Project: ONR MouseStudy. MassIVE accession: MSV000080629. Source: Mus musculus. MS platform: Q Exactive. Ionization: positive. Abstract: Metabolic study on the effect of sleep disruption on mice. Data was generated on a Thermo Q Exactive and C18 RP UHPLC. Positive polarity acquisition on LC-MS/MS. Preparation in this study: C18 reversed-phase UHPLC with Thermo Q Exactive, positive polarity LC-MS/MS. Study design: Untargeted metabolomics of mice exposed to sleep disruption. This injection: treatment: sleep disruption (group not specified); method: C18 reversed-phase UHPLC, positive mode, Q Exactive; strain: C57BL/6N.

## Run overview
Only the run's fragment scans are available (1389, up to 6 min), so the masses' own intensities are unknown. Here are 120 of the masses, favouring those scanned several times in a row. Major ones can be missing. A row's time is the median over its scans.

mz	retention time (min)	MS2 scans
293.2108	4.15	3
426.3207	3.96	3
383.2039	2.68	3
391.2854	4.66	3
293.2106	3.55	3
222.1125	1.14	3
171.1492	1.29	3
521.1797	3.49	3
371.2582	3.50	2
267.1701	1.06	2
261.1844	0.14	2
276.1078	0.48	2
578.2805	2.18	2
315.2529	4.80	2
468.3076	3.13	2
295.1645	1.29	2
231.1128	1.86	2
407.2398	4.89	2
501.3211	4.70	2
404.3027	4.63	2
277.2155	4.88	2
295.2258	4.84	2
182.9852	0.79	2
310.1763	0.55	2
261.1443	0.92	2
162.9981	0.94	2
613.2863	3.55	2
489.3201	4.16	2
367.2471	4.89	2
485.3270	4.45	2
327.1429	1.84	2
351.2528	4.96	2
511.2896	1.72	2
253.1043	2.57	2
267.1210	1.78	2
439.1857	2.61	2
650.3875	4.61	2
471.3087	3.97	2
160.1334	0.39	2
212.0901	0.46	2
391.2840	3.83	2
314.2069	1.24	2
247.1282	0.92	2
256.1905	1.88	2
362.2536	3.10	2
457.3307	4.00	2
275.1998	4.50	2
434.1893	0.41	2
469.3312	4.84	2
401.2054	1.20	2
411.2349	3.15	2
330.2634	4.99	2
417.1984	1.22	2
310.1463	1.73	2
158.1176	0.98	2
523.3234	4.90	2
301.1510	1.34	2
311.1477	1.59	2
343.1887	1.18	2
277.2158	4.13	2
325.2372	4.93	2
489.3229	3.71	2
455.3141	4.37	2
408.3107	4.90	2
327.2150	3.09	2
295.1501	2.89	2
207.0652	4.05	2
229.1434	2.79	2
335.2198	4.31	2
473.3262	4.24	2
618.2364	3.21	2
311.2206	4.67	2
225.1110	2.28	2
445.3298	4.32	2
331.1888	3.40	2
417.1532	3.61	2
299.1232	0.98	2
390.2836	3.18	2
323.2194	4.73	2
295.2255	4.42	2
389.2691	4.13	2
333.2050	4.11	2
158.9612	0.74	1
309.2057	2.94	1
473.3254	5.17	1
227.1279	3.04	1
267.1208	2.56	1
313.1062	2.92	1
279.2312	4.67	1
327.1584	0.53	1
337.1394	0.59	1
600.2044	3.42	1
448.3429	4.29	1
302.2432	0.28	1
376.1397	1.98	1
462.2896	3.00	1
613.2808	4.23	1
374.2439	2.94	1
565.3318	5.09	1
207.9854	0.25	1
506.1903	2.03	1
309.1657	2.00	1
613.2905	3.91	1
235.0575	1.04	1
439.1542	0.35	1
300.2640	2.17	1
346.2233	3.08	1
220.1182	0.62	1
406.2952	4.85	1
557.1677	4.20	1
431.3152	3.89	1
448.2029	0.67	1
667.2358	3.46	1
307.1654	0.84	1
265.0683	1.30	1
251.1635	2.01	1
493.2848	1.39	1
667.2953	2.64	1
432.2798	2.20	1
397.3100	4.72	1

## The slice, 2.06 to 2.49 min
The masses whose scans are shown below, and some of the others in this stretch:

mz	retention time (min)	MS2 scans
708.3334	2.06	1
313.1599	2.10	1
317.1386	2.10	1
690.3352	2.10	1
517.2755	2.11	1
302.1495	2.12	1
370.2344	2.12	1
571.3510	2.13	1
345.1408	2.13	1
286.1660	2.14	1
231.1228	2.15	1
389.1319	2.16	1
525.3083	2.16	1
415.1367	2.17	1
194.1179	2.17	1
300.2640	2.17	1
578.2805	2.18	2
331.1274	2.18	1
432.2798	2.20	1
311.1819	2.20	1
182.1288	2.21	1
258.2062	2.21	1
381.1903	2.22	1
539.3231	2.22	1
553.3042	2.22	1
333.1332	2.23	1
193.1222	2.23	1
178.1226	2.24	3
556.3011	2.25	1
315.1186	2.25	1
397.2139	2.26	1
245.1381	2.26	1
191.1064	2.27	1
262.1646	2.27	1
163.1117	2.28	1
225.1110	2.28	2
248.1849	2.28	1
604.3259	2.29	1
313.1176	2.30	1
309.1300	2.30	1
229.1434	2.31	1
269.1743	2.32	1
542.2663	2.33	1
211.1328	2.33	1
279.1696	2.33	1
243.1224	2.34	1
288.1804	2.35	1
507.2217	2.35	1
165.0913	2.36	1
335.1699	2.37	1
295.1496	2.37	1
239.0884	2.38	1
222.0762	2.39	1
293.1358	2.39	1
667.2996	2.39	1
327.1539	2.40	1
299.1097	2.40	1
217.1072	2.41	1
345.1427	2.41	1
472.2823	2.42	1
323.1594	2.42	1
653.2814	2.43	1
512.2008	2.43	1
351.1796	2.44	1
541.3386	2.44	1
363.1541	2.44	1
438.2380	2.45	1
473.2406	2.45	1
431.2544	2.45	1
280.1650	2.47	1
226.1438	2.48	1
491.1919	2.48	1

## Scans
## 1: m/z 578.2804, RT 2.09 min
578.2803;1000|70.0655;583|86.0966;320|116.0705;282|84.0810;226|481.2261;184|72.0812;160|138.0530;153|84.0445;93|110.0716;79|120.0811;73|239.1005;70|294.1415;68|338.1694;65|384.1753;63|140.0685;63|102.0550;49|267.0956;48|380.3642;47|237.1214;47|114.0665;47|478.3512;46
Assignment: C25H41N5NaO9+; most likely C25H41N5O9 as [M+Na]+. No structure assigned. This scan alone may not settle the call. (p = 0.83).
Peaks:
  70.0655: C4H8N+
  72.0812: C4H10N+
  84.0445: C4H6NO+
  84.0810: C5H10N+
  86.0966: C5H12N+
  102.0550: C4H8NO2+
  110.0716: C5H8N3+
  114.0665: C4H8N3O+
  116.0705: C5H10NO2+
  120.0811: C8H10N+
  138.0530: C5H9NNaO2+
  140.0685: C5H11NNaO2+
  237.1214: C10H18N2NaO3+
  239.1005: C9H16N2NaO4+
  267.0956: C10H16N2NaO5+
  578.2803: precursor

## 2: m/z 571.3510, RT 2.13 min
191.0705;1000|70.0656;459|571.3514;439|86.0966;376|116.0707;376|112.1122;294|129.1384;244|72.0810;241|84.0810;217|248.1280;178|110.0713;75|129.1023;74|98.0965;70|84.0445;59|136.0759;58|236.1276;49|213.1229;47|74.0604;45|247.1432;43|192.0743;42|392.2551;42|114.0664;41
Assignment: C31H47N4O6+; most likely C31H46N4O6 as [M+H]+. No structure assigned. (p = 0.76).
Peaks:
  70.0656: C4H8N+
  72.0810: C4H10N+
  74.0604: C3H8NO+
  84.0445: C4H6NO+
  84.0810: C5H10N+
  86.0966: C5H12N+
  98.0965: C6H12N+
  110.0713: C5H8N3+
  112.1122: C7H14N+
  114.0664: C4H8N3O+
  116.0707: C5H10NO2+
  129.1023: C6H13N2O+
  129.1384: C7H17N2+
  136.0759: C8H10NO+
  191.0705: C11H11O3+
  213.1229: C10H17N2O3+
  236.1276: C13H18NO3+
  247.1432: C14H19N2O2+
  248.1280: C14H18NO3+
  392.2551: C21H34N3O4+
  571.3514: precursor

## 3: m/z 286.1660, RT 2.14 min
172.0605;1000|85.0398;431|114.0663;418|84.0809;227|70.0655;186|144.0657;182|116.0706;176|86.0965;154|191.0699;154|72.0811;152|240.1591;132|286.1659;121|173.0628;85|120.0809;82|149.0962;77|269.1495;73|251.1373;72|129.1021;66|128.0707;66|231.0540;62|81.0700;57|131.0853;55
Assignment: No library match. No formula scored well. Fragments with one fitting formula: 144.0657 C6H10NO3+, 120.0809 C8H10N+, 116.0706 C5H10NO2+, 86.0965 C5H12N+, 85.0398 C3H5N2O+, 84.0809 C5H10N+, 81.0700 C6H9+, 72.0811 C4H10N+, 70.0655 C4H8N+. Commonly read as 86.0965 (leucine or isoleucine immonium), 84.0809 (lysine or pipecolate immonium), 70.0655 (proline immonium), though other structures fit.

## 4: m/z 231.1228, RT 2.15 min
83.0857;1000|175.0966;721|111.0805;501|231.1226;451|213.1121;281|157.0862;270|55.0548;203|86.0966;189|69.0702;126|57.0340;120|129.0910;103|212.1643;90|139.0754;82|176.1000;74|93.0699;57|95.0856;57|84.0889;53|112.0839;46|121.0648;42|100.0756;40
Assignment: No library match. No formula scored well. Losses from the precursor: H2O to 213.1121, C6H10O5 to 69.0702. Fragments with one fitting formula: 157.0862 C8H13O3+, 95.0856 C7H11+, 93.0699 C7H9+, 86.0966 C5H12N+, 83.0857 C6H11+, 69.0702 C5H9+, 57.0340 C3H5O+, 55.0548 C4H7+. Commonly read as 86.0966 (leucine or isoleucine immonium), though other structures fit.

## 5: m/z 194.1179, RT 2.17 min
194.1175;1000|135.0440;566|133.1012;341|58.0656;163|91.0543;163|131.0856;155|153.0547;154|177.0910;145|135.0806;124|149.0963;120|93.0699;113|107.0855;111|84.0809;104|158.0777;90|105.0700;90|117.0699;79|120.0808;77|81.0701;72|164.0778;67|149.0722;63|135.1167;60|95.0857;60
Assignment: C11H16NO2+; most likely C11H15NO2 as [M+H]+. No structure assigned. (p = 0.82).
Structure candidates for C11H15NO2 [M+H]+, most likely first:
  0.06 1,3-Benzodioxolylbutanamine, CCC(N)Cc1ccc2c(c1)OCO2
  0.04 3,4-Methylenedioxy-N-methylamphetamine (MDMA), CNC(C)Cc1ccc2c(c1)OCO2
  0.90 none of these
Peaks:
  58.0656: C3H8N+
  81.0701: C6H9+
  84.0809: C5H10N+
  91.0543: C7H7+
  93.0699: C7H9+
  95.0857: C7H11+ loss of C4H5NO2
  105.0700: C8H9+ loss of C3H7NO2
  107.0855: C8H11+ loss of C3H5NO2
  117.0699: C9H9+ loss of C2H7NO2
  120.0808: C8H10N+ loss of C3H6O2
  131.0856: C10H11+ loss of CH5NO2
  133.1012: C10H13+ loss of CH3NO2
  135.0440: C8H7O2+ loss of C3H9N
  135.0806: C9H11O+ loss of C2H5NO
  135.1167: C10H15+ loss of CHNO2
  149.0963: C10H13O+ loss of CH3NO
  177.0910: C11H13O2+ loss of NH3
  194.1175: precursor

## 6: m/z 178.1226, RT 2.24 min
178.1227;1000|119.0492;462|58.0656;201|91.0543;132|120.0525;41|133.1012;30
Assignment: Composition C11H16NO+; not identified further. (p = 1.00). Class: Benzene and substituted derivatives.
Structure candidates for C11H16NO [M]+, most likely first:
  0.34 (3-formylphenyl)methyl-trimethylazanium, C[N+](C)(C)Cc1cccc(C=O)c1
  0.27 (2-formylphenyl)methyl-trimethylazanium, C[N+](C)(C)Cc1ccccc1C=O
  0.16 trimethyl(phenacyl)azanium, C[N+](C)(C)CC(=O)c1ccccc1
  0.04 (4-formylphenyl)methyl-trimethylazanium, C[N+](C)(C)Cc1ccc(C=O)cc1
  0.19 none of these
Peaks:
  58.0656: C3H8N+
  91.0543: C7H7+ loss of C4H9NO
  119.0492: C8H7O+ loss of C3H9N
  133.1012: C10H13+ loss of CH3NO
  178.1227: precursor

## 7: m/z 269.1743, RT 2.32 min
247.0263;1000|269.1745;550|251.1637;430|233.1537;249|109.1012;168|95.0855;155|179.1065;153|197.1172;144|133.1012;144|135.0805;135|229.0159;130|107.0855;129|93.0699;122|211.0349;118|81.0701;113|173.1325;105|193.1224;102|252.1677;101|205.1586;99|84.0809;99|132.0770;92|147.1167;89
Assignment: C15H25O4+; most likely C15H24O4 as [M+H]+. No structure assigned. (p = 0.81).
Peaks:
  81.0701: C6H9+
  93.0699: C7H9+
  95.0855: C7H11+
  107.0855: C8H11+
  109.1012: C8H13+
  133.1012: C10H13+
  135.0805: C9H11O+
  147.1167: C11H15+
  173.1325: C13H17+
  179.1065: C11H15O2+ loss of C4H10O2
  193.1224: C12H17O2+ loss of C3H8O2
  197.1172: C11H17O3+ loss of C4H8O
  205.1586: C14H21O+ loss of CH2O2 + H2O
  233.1537: C15H21O2+ loss of 2 H2O
  251.1637: C15H23O3+ loss of H2O
  269.1745: precursor

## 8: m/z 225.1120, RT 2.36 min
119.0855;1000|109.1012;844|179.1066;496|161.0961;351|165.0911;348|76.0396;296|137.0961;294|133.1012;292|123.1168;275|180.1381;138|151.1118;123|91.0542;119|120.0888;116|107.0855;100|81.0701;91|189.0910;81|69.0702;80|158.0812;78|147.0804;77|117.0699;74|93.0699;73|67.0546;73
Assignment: C12H17O4+; most likely C12H16O4 as [M+H]+. No structure assigned. (p = 0.85).
Peaks:
  67.0546: C5H7+
  69.0702: C5H9+
  81.0701: C6H9+
  91.0542: C7H7+
  93.0699: C7H9+
  107.0855: C8H11+
  109.1012: C8H13+
  117.0699: C9H9+
  119.0855: C9H11+
  123.1168: C9H15+
  133.1012: C10H13+ loss of C2H4O4
  137.0961: C9H13O+ loss of C3H4O3
  147.0804: C10H11O+ loss of C2H6O3
  151.1118: C10H15O+ loss of C2H2O3
  161.0961: C11H13O+ loss of CH2O2 + H2O
  165.0911: C10H13O2+ loss of C2H4O2
  179.1066: C11H15O2+ loss of CH2O2
  189.0910: C12H13O2+ loss of 2 H2O

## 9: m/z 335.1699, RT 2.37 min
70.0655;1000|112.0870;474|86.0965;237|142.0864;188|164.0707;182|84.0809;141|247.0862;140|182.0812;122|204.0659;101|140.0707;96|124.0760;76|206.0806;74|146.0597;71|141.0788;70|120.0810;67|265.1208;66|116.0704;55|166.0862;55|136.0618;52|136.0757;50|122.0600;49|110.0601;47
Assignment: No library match. No formula scored well. Fragments with one fitting formula: 124.0760 C7H10NO+, 120.0810 C8H10N+, 116.0704 C5H10NO2+, 86.0965 C5H12N+, 84.0809 C5H10N+, 70.0655 C4H8N+. Commonly read as 86.0965 (leucine or isoleucine immonium), 70.0655 (proline immonium), though other structures fit.

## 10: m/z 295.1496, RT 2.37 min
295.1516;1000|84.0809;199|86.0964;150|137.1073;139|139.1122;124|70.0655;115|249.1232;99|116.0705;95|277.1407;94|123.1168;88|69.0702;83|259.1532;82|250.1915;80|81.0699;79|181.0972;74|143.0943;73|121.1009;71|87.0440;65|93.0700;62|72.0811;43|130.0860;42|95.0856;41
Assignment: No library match. Formula candidates: C11H23N2O7+, score 0.69. If right, neutral C11H22N2O7, [M+H]+. If C11H23N2O7+: fragment formulas: 277.1407 C11H21N2O6+, 181.0972 C9H13N2O2+, 139.1122 C9H15O+, 137.1073 C8H13N2+, 130.0860 C6H12NO2+, 123.1168 C9H15+, 116.0705 C5H10NO2+, 95.0856 C7H11+, 93.0700 C7H9+, 87.0440 C4H7O2+, 86.0964 C5H12N+, 84.0809 C5H10N+, 81.0699 C6H9+, 72.0811 C4H10N+, 70.0655 C4H8N+, 69.0702 C5H9+.

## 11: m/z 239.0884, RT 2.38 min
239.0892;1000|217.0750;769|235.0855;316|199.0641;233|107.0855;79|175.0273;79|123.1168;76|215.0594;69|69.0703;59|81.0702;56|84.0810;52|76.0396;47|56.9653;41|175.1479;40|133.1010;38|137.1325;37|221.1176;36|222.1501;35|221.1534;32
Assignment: Composition C10H16NaO5+; not identified further. This scan alone may not settle the call.

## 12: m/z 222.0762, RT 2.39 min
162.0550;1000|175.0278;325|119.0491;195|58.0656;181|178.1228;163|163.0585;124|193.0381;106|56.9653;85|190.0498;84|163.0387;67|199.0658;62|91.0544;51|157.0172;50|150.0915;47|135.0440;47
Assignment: Tentative composition C11H12NO4+. (p = 0.80).
Peaks:
  58.0656: C3H8N+
  91.0544: C7H7+
  119.0491: C8H7O+
  135.0440: C8H7O2+ loss of C3H5NO2
  150.0915: C9H12NO+ loss of C2O3
  162.0550: C9H8NO2+ loss of C2H4O2
  163.0387: C9H7O3+ loss of C2H5NO
  190.0498: C10H8NO3+ loss of CH4O
  193.0381: C9H7NO4+•

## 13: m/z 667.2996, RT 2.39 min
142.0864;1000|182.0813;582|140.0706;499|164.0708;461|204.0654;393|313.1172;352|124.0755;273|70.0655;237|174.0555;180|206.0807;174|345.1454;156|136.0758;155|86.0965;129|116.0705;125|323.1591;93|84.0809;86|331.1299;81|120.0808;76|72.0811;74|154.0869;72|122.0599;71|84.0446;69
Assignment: Tentative composition C34H43N4O10+. This scan alone may not settle the call. (p = 0.65).
Peaks:
  70.0655: C4H8N+
  72.0811: C4H10N+
  84.0446: C4H6NO+
  84.0809: C5H10N+
  86.0965: C5H12N+
  116.0705: C5H10NO2+
  120.0808: C8H10N+
  122.0599: C7H8NO+
  124.0755: C7H10NO+
  136.0758: C8H10NO+
  140.0706: C7H10NO2+
  142.0864: C7H12NO2+
  154.0869: C8H12NO2+
  164.0708: C9H10NO2+
  174.0555: C10H8NO2+
  182.0813: C9H12NO3+
  204.0654: C11H10NO3+
  206.0807: C11H12NO3+
  313.1172: C17H17N2O4+
  323.1591: C16H23N2O5+
  331.1299: C17H19N2O5+
  345.1454: C18H21N2O5+

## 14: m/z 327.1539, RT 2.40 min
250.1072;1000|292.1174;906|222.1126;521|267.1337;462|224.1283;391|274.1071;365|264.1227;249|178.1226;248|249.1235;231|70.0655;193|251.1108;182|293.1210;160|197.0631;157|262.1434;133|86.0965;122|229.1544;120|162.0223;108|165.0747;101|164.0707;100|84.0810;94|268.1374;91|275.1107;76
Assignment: Tentative composition C15H23N2O6+. (p = 0.52).
Peaks:
  70.0655: C4H8N+
  84.0810: C5H10N+
  86.0965: C5H12N+
  164.0707: C9H10NO2+
  165.0747: C6H13O5+
  178.1226: C11H16NO+
  222.1126: C12H16NO3+
  224.1283: C12H18NO3+
  229.1544: C11H21N2O3+ loss of C4H2O3
  249.1235: C13H17N2O3+ loss of C2H6O3
  250.1072: C13H16NO4+ loss of C2H7NO2
  264.1227: C14H18NO4+ loss of CH5NO2
  267.1337: C13H19N2O4+ loss of C2H4O2
  274.1071: C15H16NO4+ loss of 2 H2O + NH3
  292.1174: C15H18NO5+ loss of H2O + NH3

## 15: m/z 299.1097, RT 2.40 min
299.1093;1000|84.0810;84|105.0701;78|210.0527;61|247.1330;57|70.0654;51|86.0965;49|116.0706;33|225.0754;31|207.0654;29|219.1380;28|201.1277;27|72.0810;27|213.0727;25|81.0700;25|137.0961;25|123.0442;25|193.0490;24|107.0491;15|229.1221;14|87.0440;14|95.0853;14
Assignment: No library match. No formula scored well. Fragments with one fitting formula: 116.0706 C5H10NO2+, 105.0701 C8H9+, 95.0853 C7H11+, 87.0440 C4H7O2+, 86.0965 C5H12N+, 84.0810 C5H10N+, 81.0700 C6H9+, 72.0810 C4H10N+, 70.0654 C4H8N+. Commonly read as 86.0965 (leucine or isoleucine immonium), 84.0810 (lysine or pipecolate immonium), 70.0654 (proline immonium), though other structures fit.

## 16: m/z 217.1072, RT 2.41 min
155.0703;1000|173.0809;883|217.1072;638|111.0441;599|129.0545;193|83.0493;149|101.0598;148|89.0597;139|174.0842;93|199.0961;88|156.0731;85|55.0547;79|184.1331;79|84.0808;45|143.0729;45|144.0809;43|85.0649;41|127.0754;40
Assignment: [M+H]+ of C10H16O5; best candidate, uncertain: Lactone G (AA-DEG), O=C1CCCCC(=O)OCCOCCO1. (p = 0.62).
Structure candidates for C10H16O5 [M+H]+, most likely first:
  0.62 Lactone G (AA-DEG), O=C1CCCCC(=O)OCCOCCO1
  0.38 none of these
Peaks:
  55.0547: C4H7+
  83.0493: C5H7O+
  85.0649: C5H9O+
  89.0597: C4H9O2+
  101.0598: C5H9O2+
  111.0441: C6H7O2+
  127.0754: C7H11O2+ loss of C3H6O3
  129.0545: C6H9O3+ loss of C4H8O2
  155.0703: C8H11O3+ loss of C2H6O2
  173.0809: C8H13O4+ loss of C2H4O
  199.0961: C10H15O4+ loss of H2O
  217.1072: precursor

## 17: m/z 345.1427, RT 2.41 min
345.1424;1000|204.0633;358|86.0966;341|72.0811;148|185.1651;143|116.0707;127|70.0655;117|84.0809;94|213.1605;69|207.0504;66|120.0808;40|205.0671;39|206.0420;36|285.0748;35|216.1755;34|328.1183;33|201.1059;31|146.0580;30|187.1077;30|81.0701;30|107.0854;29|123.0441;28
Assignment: C16H22N2NaO5+; most likely C16H22N2O5 as [M+Na]+. No structure assigned. (p = 0.77).
Peaks:
  70.0655: C4H8N+
  72.0811: C4H10N+
  81.0701: C6H9+
  84.0809: C5H10N+
  86.0966: C5H12N+
  107.0854: C8H11+
  116.0707: C5H10NO2+
  120.0808: C8H10N+
  123.0441: C7H7O2+
  146.0580: C7H9NNaO+
  187.1077: C8H15N2O3+
  204.0633: C9H11NNaO3+
  206.0420: C8H9NNaO4+
  207.0504: C8H10NNaO4+•
  285.0748: C14H14NaO5+ loss of C2H8N2
  345.1424: precursor

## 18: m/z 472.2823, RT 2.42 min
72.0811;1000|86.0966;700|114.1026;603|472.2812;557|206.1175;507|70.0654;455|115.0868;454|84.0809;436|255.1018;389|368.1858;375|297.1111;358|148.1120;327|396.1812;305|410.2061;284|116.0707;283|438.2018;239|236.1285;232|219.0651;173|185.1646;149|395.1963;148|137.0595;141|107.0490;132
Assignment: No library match. No formula scored well. Fragments with one fitting formula: 148.1120 C10H14N+, 116.0707 C5H10NO2+, 115.0868 C5H11N2O+, 86.0966 C5H12N+, 84.0809 C5H10N+, 72.0811 C4H10N+, 70.0654 C4H8N+. Commonly read as 86.0966 (leucine or isoleucine immonium), 84.0809 (lysine or pipecolate immonium), 70.0654 (proline immonium), though other structures fit.

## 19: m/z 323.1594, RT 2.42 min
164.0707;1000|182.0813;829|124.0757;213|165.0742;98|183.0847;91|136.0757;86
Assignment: Appears at about the same time as scan 17, and together they fit one molecule, C16H22N2O5, as [M+Na]+ there and [M+H]+ here. So this ion is probably C16H23N2O5+.
Peaks:
  124.0757: C7H10NO+
  136.0757: C8H10NO+
  164.0707: C9H10NO2+
  182.0813: C9H12NO3+

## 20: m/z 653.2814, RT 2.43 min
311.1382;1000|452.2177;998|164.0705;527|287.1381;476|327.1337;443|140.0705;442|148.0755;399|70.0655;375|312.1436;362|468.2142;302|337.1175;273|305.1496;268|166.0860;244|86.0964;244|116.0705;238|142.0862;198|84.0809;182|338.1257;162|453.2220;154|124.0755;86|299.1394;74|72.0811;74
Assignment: Tentative composition C33H41N4O10+. (p = 0.54).
Peaks:
  70.0655: C4H8N+
  72.0811: C4H10N+
  84.0809: C5H10N+
  86.0964: C5H12N+
  116.0705: C5H10NO2+
  124.0755: C7H10NO+
  140.0705: C7H10NO2+
  142.0862: C7H12NO2+
  148.0755: C9H10NO+
  164.0705: C9H10NO2+
  166.0860: C9H12NO2+
  287.1381: C16H19N2O3+
  299.1394: C17H19N2O3+
  305.1496: C16H21N2O4+
  311.1382: C18H19N2O3+
  327.1337: C18H19N2O4+
  337.1175: C19H17N2O4+
  338.1257: C19H18N2O4+•
  452.2177: C25H30N3O5+

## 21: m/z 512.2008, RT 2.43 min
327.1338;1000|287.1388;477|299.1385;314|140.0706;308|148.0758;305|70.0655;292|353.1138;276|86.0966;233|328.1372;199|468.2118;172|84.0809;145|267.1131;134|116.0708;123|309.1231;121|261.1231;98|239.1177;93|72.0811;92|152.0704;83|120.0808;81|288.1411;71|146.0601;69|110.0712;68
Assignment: Tentative composition C26H30N3O8+. (p = 0.75).
Peaks:
  70.0655: C4H8N+
  72.0811: C4H10N+
  84.0809: C5H10N+
  86.0966: C5H12N+
  110.0712: C5H8N3+
  116.0708: C5H10NO2+
  120.0808: C8H10N+
  140.0706: C7H10NO2+
  146.0601: C9H8NO+
  148.0758: C9H10NO+
  152.0704: C8H10NO2+
  239.1177: C15H15N2O+
  261.1231: C14H17N2O3+
  267.1131: C16H15N2O2+
  287.1388: C16H19N2O3+
  299.1385: C17H19N2O3+
  309.1231: C18H17N2O3+
  327.1338: C18H19N2O4+
  353.1138: C19H17N2O5+
  468.2118: C25H30N3O6+ loss of CO2

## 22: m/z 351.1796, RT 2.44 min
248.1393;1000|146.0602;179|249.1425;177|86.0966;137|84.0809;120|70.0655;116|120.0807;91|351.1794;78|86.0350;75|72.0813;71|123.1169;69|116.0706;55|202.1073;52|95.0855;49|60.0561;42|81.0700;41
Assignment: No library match. No formula scored well. Fragments with one fitting formula: 123.1169 C9H15+, 120.0807 C8H10N+, 116.0706 C5H10NO2+, 86.0966 C5H12N+, 84.0809 C5H10N+, 72.0813 C4H10N+, 70.0655 C4H8N+.

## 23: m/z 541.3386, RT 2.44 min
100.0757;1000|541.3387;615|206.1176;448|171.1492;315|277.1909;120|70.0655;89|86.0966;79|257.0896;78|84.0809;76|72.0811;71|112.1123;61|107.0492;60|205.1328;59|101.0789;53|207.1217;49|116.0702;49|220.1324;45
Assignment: C30H45N4O5+; most likely C30H44N4O5 as [M+H]+. No structure assigned. (p = 0.83). Class: Phenols.
Structure candidates for C30H44N4O5 [M+H]+, most likely first:
  0.20 CC(=O)NCCCNCCCCN(CCCNC(=O)CCc1ccc(O)cc1)C(=O)CCc1ccc(O)cc1 (in silico)
  0.80 none of these
Peaks:
  70.0655: C4H8N+
  72.0811: C4H10N+
  84.0809: C5H10N+
  86.0966: C5H12N+
  100.0757: C5H10NO+
  107.0492: C7H7O+
  112.1123: C7H14N+
  116.0702: C5H10NO2+
  171.1492: C9H19N2O+
  205.1328: C12H17N2O+
  206.1176: C12H16NO2+
  220.1324: C13H18NO2+
  257.0896: C9H13N4O5+
  277.1909: C16H25N2O2+
  541.3387: precursor

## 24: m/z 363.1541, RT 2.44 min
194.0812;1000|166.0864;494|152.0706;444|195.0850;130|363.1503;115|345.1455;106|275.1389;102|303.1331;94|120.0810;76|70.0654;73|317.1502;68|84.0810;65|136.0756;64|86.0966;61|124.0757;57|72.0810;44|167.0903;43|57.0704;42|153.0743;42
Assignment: Tentative composition C18H23N2O6+. (p = 0.50).
Peaks:
  57.0704: C4H9+
  70.0654: C4H8N+
  72.0810: C4H10N+
  84.0810: C5H10N+
  86.0966: C5H12N+
  120.0810: C8H10N+
  124.0757: C7H10NO+
  136.0756: C8H10NO+
  152.0706: C8H10NO2+
  166.0864: C9H12NO2+
  194.0812: C10H12NO3+
  275.1389: C15H19N2O3+ loss of C3H4O3
  303.1331: C16H19N2O4+ loss of C2H4O2
  317.1502: C17H21N2O4+ loss of CH2O2
  345.1455: C18H21N2O5+ loss of H2O

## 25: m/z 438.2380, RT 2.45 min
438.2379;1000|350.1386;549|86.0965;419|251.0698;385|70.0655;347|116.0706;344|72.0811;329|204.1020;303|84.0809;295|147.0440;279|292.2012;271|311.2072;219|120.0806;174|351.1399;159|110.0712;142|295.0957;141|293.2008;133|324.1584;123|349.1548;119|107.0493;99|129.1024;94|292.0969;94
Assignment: C25H32N3O4+; most likely C25H31N3O4 as [M+H]+. No structure assigned. This scan alone may not settle the call. (p = 0.87).
Structure candidates for C25H31N3O4 [M+H]+, most likely first:
  0.15 Lunarine, O=C1CCC23C=CC(=O)NCCCCNCCCNC(=O)C=Cc4ccc(c2c4)OC3C1
  0.12 Dicoumaroyl Spermidine, O=C(C=Cc1ccc(O)cc1)NCCCCNCCCNC(=O)C=Cc1ccc(O)cc1
  0.03 O=C1CCC23C=CC(=O)NCCCNCCCCNC(=O)C=Cc4ccc(c2c4)OC3C1
  0.70 none of these
Peaks:
  70.0655: C4H8N+
  72.0811: C4H10N+
  84.0809: C5H10N+
  86.0965: C5H12N+
  107.0493: C7H7O+
  110.0712: C5H8N3+
  116.0706: C5H10NO2+
  120.0806: C8H10N+
  129.1024: C6H13N2O+
  147.0440: C9H7O2+
  204.1020: C12H14NO2+
  251.0698: C16H11O3+
  292.0969: C18H14NO3+
  292.2012: C16H26N3O2+
  293.2008: C20H25N2+
  295.0957: C18H15O4+
  324.1584: C20H22NO3+
  349.1548: C21H21N2O3+ loss of C4H11NO
  350.1386: C21H20NO4+ loss of C4H12N2
  438.2379: precursor

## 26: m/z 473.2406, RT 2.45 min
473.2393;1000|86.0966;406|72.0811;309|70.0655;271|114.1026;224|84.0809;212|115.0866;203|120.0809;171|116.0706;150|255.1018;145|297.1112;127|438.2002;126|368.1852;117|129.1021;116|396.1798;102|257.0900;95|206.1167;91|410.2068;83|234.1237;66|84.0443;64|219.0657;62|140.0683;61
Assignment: Tentative composition C24H33N4O6+. This scan alone may not settle the call. (p = 0.63).
Peaks:
  70.0655: C4H8N+
  72.0811: C4H10N+
  84.0443: C4H6NO+
  84.0809: C5H10N+
  86.0966: C5H12N+
  114.1026: C5H12N3+
  115.0866: C5H11N2O+
  116.0706: C5H10NO2+
  120.0809: C8H10N+
  129.1021: C6H13N2O+
  140.0683: C5H8N4O+•
  206.1167: C12H16NO2+
  234.1237: C12H16N3O2+
  255.1018: C16H15O3+
  257.0900: C11H15NO6+•
  297.1112: C18H17O4+
  368.1852: C22H26NO4+
  396.1798: C23H26NO5+ loss of CH7N3O
  410.2068: C23H28N3O4+ loss of CH5NO2
  438.2002: C24H28N3O5+ loss of H2O + NH3
  473.2393: precursor

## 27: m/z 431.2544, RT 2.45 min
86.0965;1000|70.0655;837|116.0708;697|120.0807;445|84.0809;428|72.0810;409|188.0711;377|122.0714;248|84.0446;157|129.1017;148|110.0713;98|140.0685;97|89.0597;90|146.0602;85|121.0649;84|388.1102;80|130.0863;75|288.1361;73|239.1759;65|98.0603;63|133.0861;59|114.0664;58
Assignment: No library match. No formula scored well. Fragments with one fitting formula: 120.0807 C8H10N+, 116.0708 C5H10NO2+, 98.0603 C5H8NO+, 89.0597 C4H9O2+, 86.0965 C5H12N+, 84.0809 C5H10N+, 84.0446 C4H6NO+, 72.0810 C4H10N+, 70.0655 C4H8N+. Commonly read as 120.0807 (phenylalanine immonium), 86.0965 (leucine or isoleucine immonium), 84.0809 (lysine or pipecolate immonium), though other structures fit.

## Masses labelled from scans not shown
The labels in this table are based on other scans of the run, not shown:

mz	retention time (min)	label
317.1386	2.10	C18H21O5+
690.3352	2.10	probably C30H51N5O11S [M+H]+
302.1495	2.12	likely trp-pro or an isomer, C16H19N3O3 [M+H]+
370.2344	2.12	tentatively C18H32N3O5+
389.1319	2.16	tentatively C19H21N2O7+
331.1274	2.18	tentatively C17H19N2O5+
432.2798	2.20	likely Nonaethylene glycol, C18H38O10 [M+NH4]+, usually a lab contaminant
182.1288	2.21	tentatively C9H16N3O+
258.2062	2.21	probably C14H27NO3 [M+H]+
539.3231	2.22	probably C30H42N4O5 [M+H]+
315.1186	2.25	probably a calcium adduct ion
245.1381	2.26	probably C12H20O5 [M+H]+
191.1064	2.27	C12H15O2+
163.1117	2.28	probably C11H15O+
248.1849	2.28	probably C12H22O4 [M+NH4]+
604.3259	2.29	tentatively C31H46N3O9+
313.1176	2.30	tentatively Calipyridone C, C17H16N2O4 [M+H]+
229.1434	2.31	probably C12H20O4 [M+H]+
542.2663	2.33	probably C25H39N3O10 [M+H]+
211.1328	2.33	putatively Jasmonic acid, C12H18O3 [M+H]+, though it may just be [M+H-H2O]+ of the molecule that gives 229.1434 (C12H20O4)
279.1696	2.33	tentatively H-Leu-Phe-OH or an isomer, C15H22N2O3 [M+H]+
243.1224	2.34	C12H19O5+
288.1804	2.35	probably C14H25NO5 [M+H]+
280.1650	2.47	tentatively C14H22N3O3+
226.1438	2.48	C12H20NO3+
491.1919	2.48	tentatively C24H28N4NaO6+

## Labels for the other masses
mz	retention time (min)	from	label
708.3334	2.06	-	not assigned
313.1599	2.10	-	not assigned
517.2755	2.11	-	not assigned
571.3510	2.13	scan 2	probably C31H46N4O6 [M+H]+
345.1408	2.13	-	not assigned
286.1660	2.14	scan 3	not assigned
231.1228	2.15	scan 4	not assigned
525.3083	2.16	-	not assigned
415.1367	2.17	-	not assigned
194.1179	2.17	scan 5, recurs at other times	probably C11H15NO2 [M+H]+ (perhaps background, or a peak's tail)
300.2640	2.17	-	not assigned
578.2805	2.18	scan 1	probably C25H41N5O9 [M+Na]+
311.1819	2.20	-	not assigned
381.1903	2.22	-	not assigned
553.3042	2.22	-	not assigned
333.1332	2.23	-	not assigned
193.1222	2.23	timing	probably [M+H-2H2O]+ of the molecule that gives 229.1434 (C12H20O4)
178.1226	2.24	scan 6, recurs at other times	C11H16NO+ (perhaps background, or a peak's tail)
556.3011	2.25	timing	probably [M+H]+ of the molecule that gives 578.2805 (C25H41N5O9)
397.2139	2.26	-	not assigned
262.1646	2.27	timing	probably [M+NH4]+ of the molecule that gives 245.1381 (C12H20O5)
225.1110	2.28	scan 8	probably C12H16O4 [M+H]+
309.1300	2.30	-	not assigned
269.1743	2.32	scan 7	probably C15H24O4 [M+H]+
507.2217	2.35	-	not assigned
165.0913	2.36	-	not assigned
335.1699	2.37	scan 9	not assigned
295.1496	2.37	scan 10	not assigned
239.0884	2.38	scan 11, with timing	probably [M+Na]+ of the molecule that gives 217.1072 (tentatively Lactone G (AA-DEG)), usually a lab contaminant
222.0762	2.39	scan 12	tentatively C11H12NO4+
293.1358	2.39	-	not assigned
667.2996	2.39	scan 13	tentatively C34H43N4O10+
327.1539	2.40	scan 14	tentatively C15H23N2O6+
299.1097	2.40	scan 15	not assigned
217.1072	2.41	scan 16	tentatively Lactone G (AA-DEG), C10H16O5 [M+H]+, usually a lab contaminant
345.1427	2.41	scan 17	probably C16H22N2O5 [M+Na]+
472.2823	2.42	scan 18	not assigned
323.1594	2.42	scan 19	tentatively C16H23N2O5+
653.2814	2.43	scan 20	tentatively C33H41N4O10+
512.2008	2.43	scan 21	tentatively C26H30N3O8+
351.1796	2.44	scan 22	not assigned
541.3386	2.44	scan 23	probably C30H44N4O5 [M+H]+
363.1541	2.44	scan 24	tentatively C18H23N2O6+
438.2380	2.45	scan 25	probably C25H31N3O4 [M+H]+
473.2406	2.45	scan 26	tentatively C24H33N4O6+
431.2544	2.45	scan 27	not assigned

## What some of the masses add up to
- At 2.18 min, 2 masses probably come from one molecule, C25H41N5O9: 578.2805 [M+Na]+ and 556.3011 [M+H]+.
- At 2.26 min, 2 masses probably come from one molecule, C12H20O5: 245.1381 [M+H]+ and 262.1646 [M+NH4]+.
- At 2.31 min, 2 masses probably come from one molecule, C12H20O4: 229.1434 [M+H]+ and 193.1222 [M+H-2H2O]+.
- At 2.41 min, 2 masses probably come from one molecule, tentatively Lactone G (AA-DEG) (C10H16O5), usually a lab contaminant: 217.1072 [M+H]+ and 239.0884 [M+Na]+.